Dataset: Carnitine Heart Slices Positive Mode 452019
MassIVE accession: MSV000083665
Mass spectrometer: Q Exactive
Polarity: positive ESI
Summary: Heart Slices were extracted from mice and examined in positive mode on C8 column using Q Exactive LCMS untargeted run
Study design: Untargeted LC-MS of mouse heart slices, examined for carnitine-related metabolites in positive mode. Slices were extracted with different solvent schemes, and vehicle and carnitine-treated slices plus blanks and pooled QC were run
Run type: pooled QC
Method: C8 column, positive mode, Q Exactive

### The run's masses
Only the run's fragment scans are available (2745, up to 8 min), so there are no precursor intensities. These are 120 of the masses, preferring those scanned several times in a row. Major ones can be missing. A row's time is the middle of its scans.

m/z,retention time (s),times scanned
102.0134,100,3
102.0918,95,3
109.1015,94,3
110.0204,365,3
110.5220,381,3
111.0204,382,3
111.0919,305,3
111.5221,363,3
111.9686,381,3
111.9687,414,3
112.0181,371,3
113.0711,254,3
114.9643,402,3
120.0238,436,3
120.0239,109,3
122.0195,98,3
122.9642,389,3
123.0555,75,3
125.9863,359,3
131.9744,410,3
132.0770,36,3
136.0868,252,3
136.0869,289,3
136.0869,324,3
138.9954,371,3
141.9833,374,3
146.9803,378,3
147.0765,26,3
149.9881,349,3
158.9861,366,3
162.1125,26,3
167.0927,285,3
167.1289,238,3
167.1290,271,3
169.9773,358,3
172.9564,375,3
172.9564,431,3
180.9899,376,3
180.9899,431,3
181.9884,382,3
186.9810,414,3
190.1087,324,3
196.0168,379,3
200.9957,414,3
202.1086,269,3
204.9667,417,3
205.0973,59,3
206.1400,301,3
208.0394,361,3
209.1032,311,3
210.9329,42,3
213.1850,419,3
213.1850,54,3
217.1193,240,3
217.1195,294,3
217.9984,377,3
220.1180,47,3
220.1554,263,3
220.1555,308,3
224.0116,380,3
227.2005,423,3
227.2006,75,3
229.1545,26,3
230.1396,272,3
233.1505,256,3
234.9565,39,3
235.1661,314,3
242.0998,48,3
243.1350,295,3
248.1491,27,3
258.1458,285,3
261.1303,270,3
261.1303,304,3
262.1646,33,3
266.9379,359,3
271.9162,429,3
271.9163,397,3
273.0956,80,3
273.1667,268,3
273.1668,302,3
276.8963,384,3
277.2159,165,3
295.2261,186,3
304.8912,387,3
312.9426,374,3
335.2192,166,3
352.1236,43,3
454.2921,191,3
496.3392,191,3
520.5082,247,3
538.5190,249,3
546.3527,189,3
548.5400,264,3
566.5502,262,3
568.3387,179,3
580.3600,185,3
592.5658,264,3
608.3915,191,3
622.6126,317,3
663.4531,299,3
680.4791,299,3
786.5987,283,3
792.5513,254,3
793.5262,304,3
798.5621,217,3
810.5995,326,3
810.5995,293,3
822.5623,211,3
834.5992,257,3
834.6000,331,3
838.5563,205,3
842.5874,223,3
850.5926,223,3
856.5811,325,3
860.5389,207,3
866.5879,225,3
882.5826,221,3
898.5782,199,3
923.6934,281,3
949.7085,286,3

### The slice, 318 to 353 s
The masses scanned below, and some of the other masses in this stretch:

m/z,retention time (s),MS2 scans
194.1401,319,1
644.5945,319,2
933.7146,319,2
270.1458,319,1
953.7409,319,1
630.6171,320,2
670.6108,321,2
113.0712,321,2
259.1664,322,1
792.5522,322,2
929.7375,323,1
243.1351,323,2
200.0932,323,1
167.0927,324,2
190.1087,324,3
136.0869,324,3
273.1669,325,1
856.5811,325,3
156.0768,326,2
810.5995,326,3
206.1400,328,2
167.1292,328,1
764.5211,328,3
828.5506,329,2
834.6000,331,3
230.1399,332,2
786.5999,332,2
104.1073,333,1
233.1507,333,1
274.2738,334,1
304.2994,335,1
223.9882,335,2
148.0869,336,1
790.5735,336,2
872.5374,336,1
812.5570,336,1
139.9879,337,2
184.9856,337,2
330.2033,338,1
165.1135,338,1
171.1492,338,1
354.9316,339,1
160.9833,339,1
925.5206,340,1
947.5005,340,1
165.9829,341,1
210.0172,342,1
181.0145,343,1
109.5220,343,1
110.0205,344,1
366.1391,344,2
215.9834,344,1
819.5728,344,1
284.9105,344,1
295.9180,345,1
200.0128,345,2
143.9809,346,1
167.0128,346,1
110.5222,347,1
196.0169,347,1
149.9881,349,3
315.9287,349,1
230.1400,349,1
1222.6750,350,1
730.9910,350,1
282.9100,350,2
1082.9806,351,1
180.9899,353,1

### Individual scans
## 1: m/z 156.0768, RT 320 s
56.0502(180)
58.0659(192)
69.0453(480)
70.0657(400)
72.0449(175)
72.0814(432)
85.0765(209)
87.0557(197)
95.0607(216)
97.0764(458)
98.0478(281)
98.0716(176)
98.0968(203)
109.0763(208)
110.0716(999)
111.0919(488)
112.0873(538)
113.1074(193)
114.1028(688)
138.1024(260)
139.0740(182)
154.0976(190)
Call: [M+H]+ of C6H9N3O2; best candidate, uncertain: histidine, NC(Cc1c[nH]cn1)C(=O)O.
Peaks:
- m/z 139.0740 C6H9N3O+•
- m/z 112.0873 C5H10N3+
- m/z 110.0716 C5H8N3+
- m/z 98.0716 C4H8N3+
- m/z 97.0764 C5H9N2+
- m/z 95.0607 C5H7N2+
- m/z 87.0557 C3H7N2O+
- m/z 85.0765 C4H9N2+
- m/z 72.0814 C4H10N+
- m/z 72.0449 C3H6NO+
- m/z 70.0657 C4H8N+
- m/z 69.0453 C3H5N2+
- m/z 58.0659 C3H8N+
- m/z 56.0502 C3H6N+
Possible structures for C6H9N3O2 [M+H]+ (probability):
- 61% histidine, NC(Cc1c[nH]cn1)C(=O)O
- 39% not listed

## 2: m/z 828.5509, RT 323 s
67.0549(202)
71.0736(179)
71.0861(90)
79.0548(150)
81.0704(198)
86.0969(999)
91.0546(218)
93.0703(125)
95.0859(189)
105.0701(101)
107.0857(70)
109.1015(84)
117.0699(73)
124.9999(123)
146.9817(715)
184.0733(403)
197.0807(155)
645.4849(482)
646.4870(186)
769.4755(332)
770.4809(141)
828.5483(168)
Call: Likely formula C46H80NO8P ([M+Na]+, ion C46H80NNaO8P+).
Peaks:
- m/z 828.5483 C46H80NNaO8P+ precursor
- m/z 197.0807 C10H13O4+
- m/z 146.9817 C2H5NaO4P+
- m/z 117.0699 C9H9+
- m/z 109.1015 C8H13+
- m/z 107.0857 C8H11+
- m/z 105.0701 C8H9+
- m/z 95.0859 C7H11+
- m/z 93.0703 C7H9+
- m/z 91.0546 C7H7+
- m/z 86.0969 C5H12N+
- m/z 81.0704 C6H9+
- m/z 79.0548 C6H7+
- m/z 71.0861 C5H11+
- m/z 67.0549 C5H7+

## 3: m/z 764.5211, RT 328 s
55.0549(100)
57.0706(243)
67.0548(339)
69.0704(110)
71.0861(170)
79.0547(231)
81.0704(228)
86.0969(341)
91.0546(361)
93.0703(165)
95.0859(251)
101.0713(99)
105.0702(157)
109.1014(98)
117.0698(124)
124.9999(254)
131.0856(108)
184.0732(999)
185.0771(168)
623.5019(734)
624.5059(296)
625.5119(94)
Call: Best ion formula, uncertain: C43H75NO8P+.
Peaks:
- m/z 184.0732 C5H15NO4P+
- m/z 131.0856 C10H11+
- m/z 124.9999 C2H6O4P+
- m/z 117.0698 C9H9+
- m/z 109.1014 C8H13+
- m/z 105.0702 C8H9+
- m/z 95.0859 C7H11+
- m/z 93.0703 C7H9+
- m/z 91.0546 C7H7+
- m/z 86.0969 C5H12N+
- m/z 81.0704 C6H9+
- m/z 79.0547 C6H7+
- m/z 71.0861 C5H11+
- m/z 69.0704 C5H9+
- m/z 67.0548 C5H7+
- m/z 57.0706 C4H9+
- m/z 55.0549 C4H7+

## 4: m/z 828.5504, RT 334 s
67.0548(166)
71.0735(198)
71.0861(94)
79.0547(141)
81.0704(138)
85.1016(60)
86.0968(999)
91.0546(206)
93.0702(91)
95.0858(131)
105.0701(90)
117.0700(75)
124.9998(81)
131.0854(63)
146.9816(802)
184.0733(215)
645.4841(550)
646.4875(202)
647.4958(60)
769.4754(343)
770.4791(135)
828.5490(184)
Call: Likely formula C46H80NO8P ([M+Na]+, ion C46H80NNaO8P+). Likely class: Glycerophospholipids.
Peaks:
- m/z 828.5490 C46H80NNaO8P+ precursor
- m/z 146.9816 C2H5NaO4P+
- m/z 131.0854 C10H11+
- m/z 117.0700 C9H9+
- m/z 105.0701 C8H9+
- m/z 95.0858 C7H11+
- m/z 93.0702 C7H9+
- m/z 91.0546 C7H7+
- m/z 86.0968 C5H12N+
- m/z 85.1016 C6H13+
- m/z 81.0704 C6H9+
- m/z 79.0547 C6H7+
- m/z 71.0861 C5H11+
- m/z 67.0548 C5H7+

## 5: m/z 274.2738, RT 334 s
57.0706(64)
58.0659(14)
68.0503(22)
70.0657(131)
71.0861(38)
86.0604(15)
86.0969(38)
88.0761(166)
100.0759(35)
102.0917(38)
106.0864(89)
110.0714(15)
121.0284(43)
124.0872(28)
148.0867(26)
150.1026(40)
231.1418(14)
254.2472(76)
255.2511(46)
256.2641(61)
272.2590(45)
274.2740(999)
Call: Ion formula C16H36NO2+; adduct and structure open.
Peaks:
- m/z 274.2740 C16H36NO2+ precursor
- m/z 256.2641 C16H34NO+
- m/z 71.0861 C5H11+
- m/z 57.0706 C4H9+

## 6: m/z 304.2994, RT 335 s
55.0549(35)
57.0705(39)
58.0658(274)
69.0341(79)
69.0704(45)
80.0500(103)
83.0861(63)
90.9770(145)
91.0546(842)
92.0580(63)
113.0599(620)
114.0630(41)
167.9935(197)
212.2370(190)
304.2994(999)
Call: Benzododecinium, CCCCCCCCCCCC[N+](C)(C)Cc1ccccc1 or a close isomer (C21H38N, [M]+).
Peaks:
- m/z 304.2994 C21H38N+ precursor
- m/z 212.2370 C14H30N+
- m/z 91.0546 C7H7+
- m/z 83.0861 C6H11+
- m/z 80.0500 C5H6N+
- m/z 69.0704 C5H9+
- m/z 58.0658 C3H8N+
- m/z 57.0705 C4H9+
- m/z 55.0549 C4H7+

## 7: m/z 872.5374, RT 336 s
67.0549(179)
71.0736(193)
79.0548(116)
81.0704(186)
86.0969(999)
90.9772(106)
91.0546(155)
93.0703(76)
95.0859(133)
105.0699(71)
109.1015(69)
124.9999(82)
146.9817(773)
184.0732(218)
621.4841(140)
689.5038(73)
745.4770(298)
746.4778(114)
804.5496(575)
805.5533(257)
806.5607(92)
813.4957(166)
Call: Fragments with one fitting formula: 109.1015 C8H13+, 105.0699 C8H9+, 95.0859 C7H11+, 93.0703 C7H9+, 91.0546 C7H7+, 86.0969 C5H12N+, 81.0704 C6H9+, 79.0548 C6H7+, 67.0549 C5H7+. Often a marker: 91.0546 (benzyl or tropylium); isomers are possible.

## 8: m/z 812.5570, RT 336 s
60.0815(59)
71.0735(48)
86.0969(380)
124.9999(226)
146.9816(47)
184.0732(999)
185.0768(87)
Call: Fragments with one fitting formula: 86.0969 C5H12N+, 60.0815 C3H10N+.

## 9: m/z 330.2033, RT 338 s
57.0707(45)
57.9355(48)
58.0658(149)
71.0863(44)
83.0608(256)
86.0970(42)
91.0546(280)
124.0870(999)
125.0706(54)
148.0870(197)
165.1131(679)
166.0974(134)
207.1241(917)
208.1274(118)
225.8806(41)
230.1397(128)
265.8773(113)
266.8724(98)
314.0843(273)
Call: Fragments with one fitting formula: 166.0974 C8H12N3O+, 124.0870 C6H10N3+, 91.0546 C7H7+, 83.0608 C4H7N2+, 58.0658 C3H8N+. Often a marker: 91.0546 (benzyl or tropylium); isomers are possible.

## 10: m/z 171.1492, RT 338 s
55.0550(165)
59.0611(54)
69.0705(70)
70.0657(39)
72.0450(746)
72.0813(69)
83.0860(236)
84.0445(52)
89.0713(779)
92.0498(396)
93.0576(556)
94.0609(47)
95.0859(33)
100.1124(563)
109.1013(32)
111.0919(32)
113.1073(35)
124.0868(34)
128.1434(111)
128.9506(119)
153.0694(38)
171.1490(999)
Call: Likely formula C9H18N2O ([M+H]+, ion C9H19N2O+).
Peaks:
- m/z 171.1490 C9H19N2O+ precursor
- m/z 128.1434 C8H18N+
- m/z 113.1073 C6H13N2+
- m/z 111.0919 C6H11N2+
- m/z 109.1013 C8H13+
- m/z 100.1124 C6H14N+
- m/z 95.0859 C7H11+
- m/z 93.0576 C6H7N+•
- m/z 92.0498 C6H6N+
- m/z 89.0713 C3H9N2O+
- m/z 84.0445 C4H6NO+
- m/z 83.0860 C6H11+
- m/z 72.0813 C4H10N+
- m/z 72.0450 C3H6NO+
- m/z 70.0657 C4H8N+
- m/z 69.0705 C5H9+
- m/z 59.0611 C2H7N2+
- m/z 55.0550 C4H7+

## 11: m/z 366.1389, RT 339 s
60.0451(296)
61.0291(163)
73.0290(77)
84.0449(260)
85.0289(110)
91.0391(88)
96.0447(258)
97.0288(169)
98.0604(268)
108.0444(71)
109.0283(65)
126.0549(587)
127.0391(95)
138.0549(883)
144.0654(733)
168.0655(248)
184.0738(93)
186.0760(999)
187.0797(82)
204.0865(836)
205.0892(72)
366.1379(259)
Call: Ion formula C14H24NO10+; adduct and structure open. Likely class: Organooxygen compounds.
Peaks:
- m/z 366.1379 C14H24NO10+ precursor
- m/z 204.0865 C8H14NO5+
- m/z 186.0760 C8H12NO4+
- m/z 168.0655 C8H10NO3+
- m/z 144.0654 C6H10NO3+
- m/z 138.0549 C7H8NO2+
- m/z 127.0391 C6H7O3+
- m/z 126.0549 C6H8NO2+
- m/z 109.0283 C6H5O2+
- m/z 108.0444 C6H6NO+
- m/z 98.0604 C5H8NO+
- m/z 97.0288 C5H5O2+
- m/z 96.0447 C5H6NO+
- m/z 91.0391 C3H7O3+
- m/z 85.0289 C4H5O2+
- m/z 84.0449 C4H6NO+
- m/z 73.0290 C3H5O2+
- m/z 61.0291 C2H5O2+
- m/z 60.0451 C2H6NO+

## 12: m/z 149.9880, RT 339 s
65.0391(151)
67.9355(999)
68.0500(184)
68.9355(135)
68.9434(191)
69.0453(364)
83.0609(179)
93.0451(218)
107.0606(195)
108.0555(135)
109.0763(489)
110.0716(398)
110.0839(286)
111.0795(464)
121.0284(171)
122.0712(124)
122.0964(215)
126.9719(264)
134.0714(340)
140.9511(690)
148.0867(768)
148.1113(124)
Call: No confident match or formula.

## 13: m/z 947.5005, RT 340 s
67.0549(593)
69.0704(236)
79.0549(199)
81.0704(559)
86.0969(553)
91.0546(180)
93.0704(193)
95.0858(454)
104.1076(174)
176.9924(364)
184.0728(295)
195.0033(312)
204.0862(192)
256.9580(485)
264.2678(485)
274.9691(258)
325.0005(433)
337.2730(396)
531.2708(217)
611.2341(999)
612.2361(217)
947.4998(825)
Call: Fragments with one fitting formula: 104.1076 C5H14NO+, 95.0858 C7H11+, 93.0704 C7H9+, 91.0546 C7H7+, 86.0969 C5H12N+, 81.0704 C6H9+, 79.0549 C6H7+, 69.0704 C5H9+, 67.0549 C5H7+. Often a marker: 104.1076 (choline), 91.0546 (benzyl or tropylium); isomers are possible.

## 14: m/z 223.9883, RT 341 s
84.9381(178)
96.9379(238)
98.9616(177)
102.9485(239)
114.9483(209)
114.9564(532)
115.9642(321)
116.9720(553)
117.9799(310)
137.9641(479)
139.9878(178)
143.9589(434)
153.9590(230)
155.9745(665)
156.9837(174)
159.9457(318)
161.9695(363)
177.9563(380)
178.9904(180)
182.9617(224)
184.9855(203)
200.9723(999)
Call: Reads as inorganic or metal-containing ion.

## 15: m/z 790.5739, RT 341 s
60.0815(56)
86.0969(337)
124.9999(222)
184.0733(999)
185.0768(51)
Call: [M+H]+ of PC O-38:7, C46H80NO7P (rule-based lipid annotation).
Peaks:
- m/z 184.0733 C5H15NO4P+
- m/z 124.9999 C2H6O4P+
- m/z 86.0969 C5H12N+
- m/z 60.0815 C3H10N+

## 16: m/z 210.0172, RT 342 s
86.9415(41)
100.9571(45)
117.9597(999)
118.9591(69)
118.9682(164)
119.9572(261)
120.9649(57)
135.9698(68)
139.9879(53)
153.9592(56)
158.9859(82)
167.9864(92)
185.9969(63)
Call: Reads as inorganic or metal-containing ion.

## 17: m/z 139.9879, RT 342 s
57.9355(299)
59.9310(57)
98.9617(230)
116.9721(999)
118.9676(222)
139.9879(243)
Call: Reads as inorganic or metal-containing ion.

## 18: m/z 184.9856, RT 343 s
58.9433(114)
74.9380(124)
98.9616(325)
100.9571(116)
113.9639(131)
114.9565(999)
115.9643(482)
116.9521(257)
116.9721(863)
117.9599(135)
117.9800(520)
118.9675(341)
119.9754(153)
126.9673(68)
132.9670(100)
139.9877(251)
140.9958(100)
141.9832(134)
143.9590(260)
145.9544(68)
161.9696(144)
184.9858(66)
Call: Reads as inorganic or metal-containing ion.

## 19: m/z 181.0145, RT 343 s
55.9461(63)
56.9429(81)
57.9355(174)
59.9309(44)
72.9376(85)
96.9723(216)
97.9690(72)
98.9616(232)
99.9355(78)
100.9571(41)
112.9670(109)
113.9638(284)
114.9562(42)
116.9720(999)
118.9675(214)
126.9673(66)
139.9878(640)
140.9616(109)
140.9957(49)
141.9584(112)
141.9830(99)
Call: Reads as inorganic or metal-containing ion.

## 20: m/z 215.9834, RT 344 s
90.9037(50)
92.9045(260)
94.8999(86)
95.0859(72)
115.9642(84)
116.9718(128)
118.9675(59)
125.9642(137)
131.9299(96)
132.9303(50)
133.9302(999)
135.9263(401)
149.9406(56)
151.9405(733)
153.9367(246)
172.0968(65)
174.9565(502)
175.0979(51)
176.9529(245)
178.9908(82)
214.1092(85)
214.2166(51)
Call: Reads as inorganic or metal-containing ion.

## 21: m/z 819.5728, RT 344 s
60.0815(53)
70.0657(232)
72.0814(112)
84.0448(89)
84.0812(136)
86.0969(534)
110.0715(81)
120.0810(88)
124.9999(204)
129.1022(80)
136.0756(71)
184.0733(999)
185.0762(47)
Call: Fragments with one fitting formula: 120.0810 C8H10N+, 110.0715 C5H8N3+, 86.0969 C5H12N+, 84.0812 C5H10N+, 84.0448 C4H6NO+, 72.0814 C4H10N+, 70.0657 C4H8N+, 60.0815 C3H10N+. Often a marker: 70.0657 (proline immonium); isomers are possible.

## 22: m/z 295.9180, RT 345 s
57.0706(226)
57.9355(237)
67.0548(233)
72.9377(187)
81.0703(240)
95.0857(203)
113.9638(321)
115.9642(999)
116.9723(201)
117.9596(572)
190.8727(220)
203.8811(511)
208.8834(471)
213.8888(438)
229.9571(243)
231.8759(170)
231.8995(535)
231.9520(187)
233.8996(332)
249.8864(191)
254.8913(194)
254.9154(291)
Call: Reads as inorganic or metal-containing ion.

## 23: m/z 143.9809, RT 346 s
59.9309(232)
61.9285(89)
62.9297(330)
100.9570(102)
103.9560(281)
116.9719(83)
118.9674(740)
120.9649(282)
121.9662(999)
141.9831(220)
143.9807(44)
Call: Reads as inorganic or metal-containing ion.

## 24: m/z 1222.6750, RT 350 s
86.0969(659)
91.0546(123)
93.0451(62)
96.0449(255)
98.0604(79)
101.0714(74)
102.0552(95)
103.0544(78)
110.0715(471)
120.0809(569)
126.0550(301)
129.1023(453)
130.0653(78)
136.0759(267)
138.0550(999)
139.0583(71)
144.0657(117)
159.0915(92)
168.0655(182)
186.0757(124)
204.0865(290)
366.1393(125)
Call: Fragments with one fitting formula: 159.0915 C10H11N2+, 144.0657 C6H10NO3+, 136.0759 C8H10NO+, 130.0653 C9H8N+, 120.0809 C8H10N+, 110.0715 C5H8N3+, 103.0544 C8H7+, 102.0552 C4H8NO2+, 101.0714 C4H9N2O+, 98.0604 C5H8NO+, 96.0449 C5H6NO+, 93.0451 C5H5N2+, 91.0546 C7H7+, 86.0969 C5H12N+. Often a marker: 136.0759 (tyrosine immonium), 120.0809 (phenylalanine immonium), 110.0715 (histidine immonium); isomers are possible.

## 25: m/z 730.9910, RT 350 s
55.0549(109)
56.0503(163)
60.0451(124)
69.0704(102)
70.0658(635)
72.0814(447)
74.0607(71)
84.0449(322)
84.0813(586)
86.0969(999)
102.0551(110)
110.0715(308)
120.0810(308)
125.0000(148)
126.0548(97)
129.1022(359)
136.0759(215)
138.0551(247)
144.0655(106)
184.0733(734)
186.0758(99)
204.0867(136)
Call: Fragments with one fitting formula: 144.0655 C6H10NO3+, 136.0759 C8H10NO+, 120.0810 C8H10N+, 110.0715 C5H8N3+, 102.0551 C4H8NO2+, 86.0969 C5H12N+, 84.0813 C5H10N+, 84.0449 C4H6NO+, 74.0607 C3H8NO+, 72.0814 C4H10N+, 70.0658 C4H8N+, 69.0704 C5H9+, 60.0451 C2H6NO+, 56.0503 C3H6N+, 55.0549 C4H7+. Often a marker: 136.0759 (tyrosine immonium), 120.0810 (phenylalanine immonium), 110.0715 (histidine immonium); isomers are possible.

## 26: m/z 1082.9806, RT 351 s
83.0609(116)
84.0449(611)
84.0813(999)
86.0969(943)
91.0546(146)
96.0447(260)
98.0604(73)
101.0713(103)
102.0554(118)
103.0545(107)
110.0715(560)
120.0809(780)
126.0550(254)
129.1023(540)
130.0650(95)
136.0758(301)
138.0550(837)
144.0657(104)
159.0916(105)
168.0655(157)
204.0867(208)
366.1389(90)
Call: Fragments with one fitting formula: 159.0916 C10H11N2+, 144.0657 C6H10NO3+, 130.0650 C9H8N+, 120.0809 C8H10N+, 110.0715 C5H8N3+, 103.0545 C8H7+, 102.0554 C4H8NO2+, 101.0713 C4H9N2O+, 98.0604 C5H8NO+, 96.0447 C5H6NO+, 91.0546 C7H7+, 86.0969 C5H12N+, 84.0813 C5H10N+, 84.0449 C4H6NO+, 83.0609 C4H7N2+. Often a marker: 120.0809 (phenylalanine immonium), 110.0715 (histidine immonium), 86.0969 (leucine or isoleucine immonium); isomers are possible.

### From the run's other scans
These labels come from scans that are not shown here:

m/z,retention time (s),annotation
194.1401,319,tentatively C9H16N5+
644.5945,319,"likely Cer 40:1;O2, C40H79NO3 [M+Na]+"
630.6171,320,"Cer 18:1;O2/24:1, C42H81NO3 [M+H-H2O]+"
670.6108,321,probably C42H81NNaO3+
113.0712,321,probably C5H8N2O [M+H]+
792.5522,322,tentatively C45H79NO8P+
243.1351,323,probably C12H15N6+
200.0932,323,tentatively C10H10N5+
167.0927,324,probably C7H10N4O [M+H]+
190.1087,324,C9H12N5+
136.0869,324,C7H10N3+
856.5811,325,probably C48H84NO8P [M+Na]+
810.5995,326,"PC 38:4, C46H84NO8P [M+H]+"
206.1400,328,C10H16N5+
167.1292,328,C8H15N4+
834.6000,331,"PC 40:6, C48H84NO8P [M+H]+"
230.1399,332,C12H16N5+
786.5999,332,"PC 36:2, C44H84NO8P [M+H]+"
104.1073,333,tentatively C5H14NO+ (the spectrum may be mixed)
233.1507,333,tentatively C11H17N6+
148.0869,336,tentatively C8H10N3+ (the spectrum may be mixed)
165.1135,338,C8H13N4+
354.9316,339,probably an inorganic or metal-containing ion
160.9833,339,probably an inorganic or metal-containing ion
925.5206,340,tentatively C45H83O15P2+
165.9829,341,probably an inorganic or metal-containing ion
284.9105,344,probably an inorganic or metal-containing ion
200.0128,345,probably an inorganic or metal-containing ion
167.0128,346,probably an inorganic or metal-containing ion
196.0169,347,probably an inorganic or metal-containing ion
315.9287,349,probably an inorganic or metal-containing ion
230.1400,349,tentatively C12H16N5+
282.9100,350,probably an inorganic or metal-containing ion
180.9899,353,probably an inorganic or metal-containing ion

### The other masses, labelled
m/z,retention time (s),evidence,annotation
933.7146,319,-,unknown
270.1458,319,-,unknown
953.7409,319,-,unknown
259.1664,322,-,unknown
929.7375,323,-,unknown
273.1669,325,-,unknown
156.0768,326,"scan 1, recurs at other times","tentatively histidine, C6H9N3O2 [M+H]+ (perhaps background, or a peak's tail)"
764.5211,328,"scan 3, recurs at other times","tentatively C43H75NO8P+ (perhaps background, or a peak's tail)"
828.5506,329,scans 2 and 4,probably C46H80NO8P [M+Na]+
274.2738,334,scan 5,C16H36NO2+
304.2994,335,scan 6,"Benzododecinium or an isomer, C21H38N [M]+, usually a lab contaminant"
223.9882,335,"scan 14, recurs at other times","probably an inorganic or metal-containing ion (perhaps background, or a peak's tail)"
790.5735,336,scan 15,"PC O-38:7, C46H80NO7P [M+H]+"
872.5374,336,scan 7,unknown
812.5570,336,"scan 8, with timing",probably [M+Na]+ of the molecule that gives 790.5735 (PC O-38:7)
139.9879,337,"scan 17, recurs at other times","probably an inorganic or metal-containing ion (perhaps background, or a peak's tail)"
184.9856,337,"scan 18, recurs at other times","probably an inorganic or metal-containing ion (perhaps background, or a peak's tail)"
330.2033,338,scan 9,unknown
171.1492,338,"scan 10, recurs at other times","probably C9H18N2O [M+H]+ (perhaps background, or a peak's tail)"
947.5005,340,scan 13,unknown
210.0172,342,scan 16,probably an inorganic or metal-containing ion
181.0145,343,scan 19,probably an inorganic or metal-containing ion
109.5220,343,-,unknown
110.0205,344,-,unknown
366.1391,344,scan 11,C14H24NO10+
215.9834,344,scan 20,probably an inorganic or metal-containing ion
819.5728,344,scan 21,unknown
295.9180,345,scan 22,probably an inorganic or metal-containing ion
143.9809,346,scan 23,probably an inorganic or metal-containing ion
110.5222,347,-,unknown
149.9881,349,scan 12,unknown
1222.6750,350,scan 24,unknown
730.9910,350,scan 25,unknown
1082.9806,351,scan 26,unknown

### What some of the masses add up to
- At 336 s, 2 masses probably come from one molecule, PC O-38:7 (C46H80NO7P): 790.5735 [M+H]+ and 812.5570 [M+Na]+.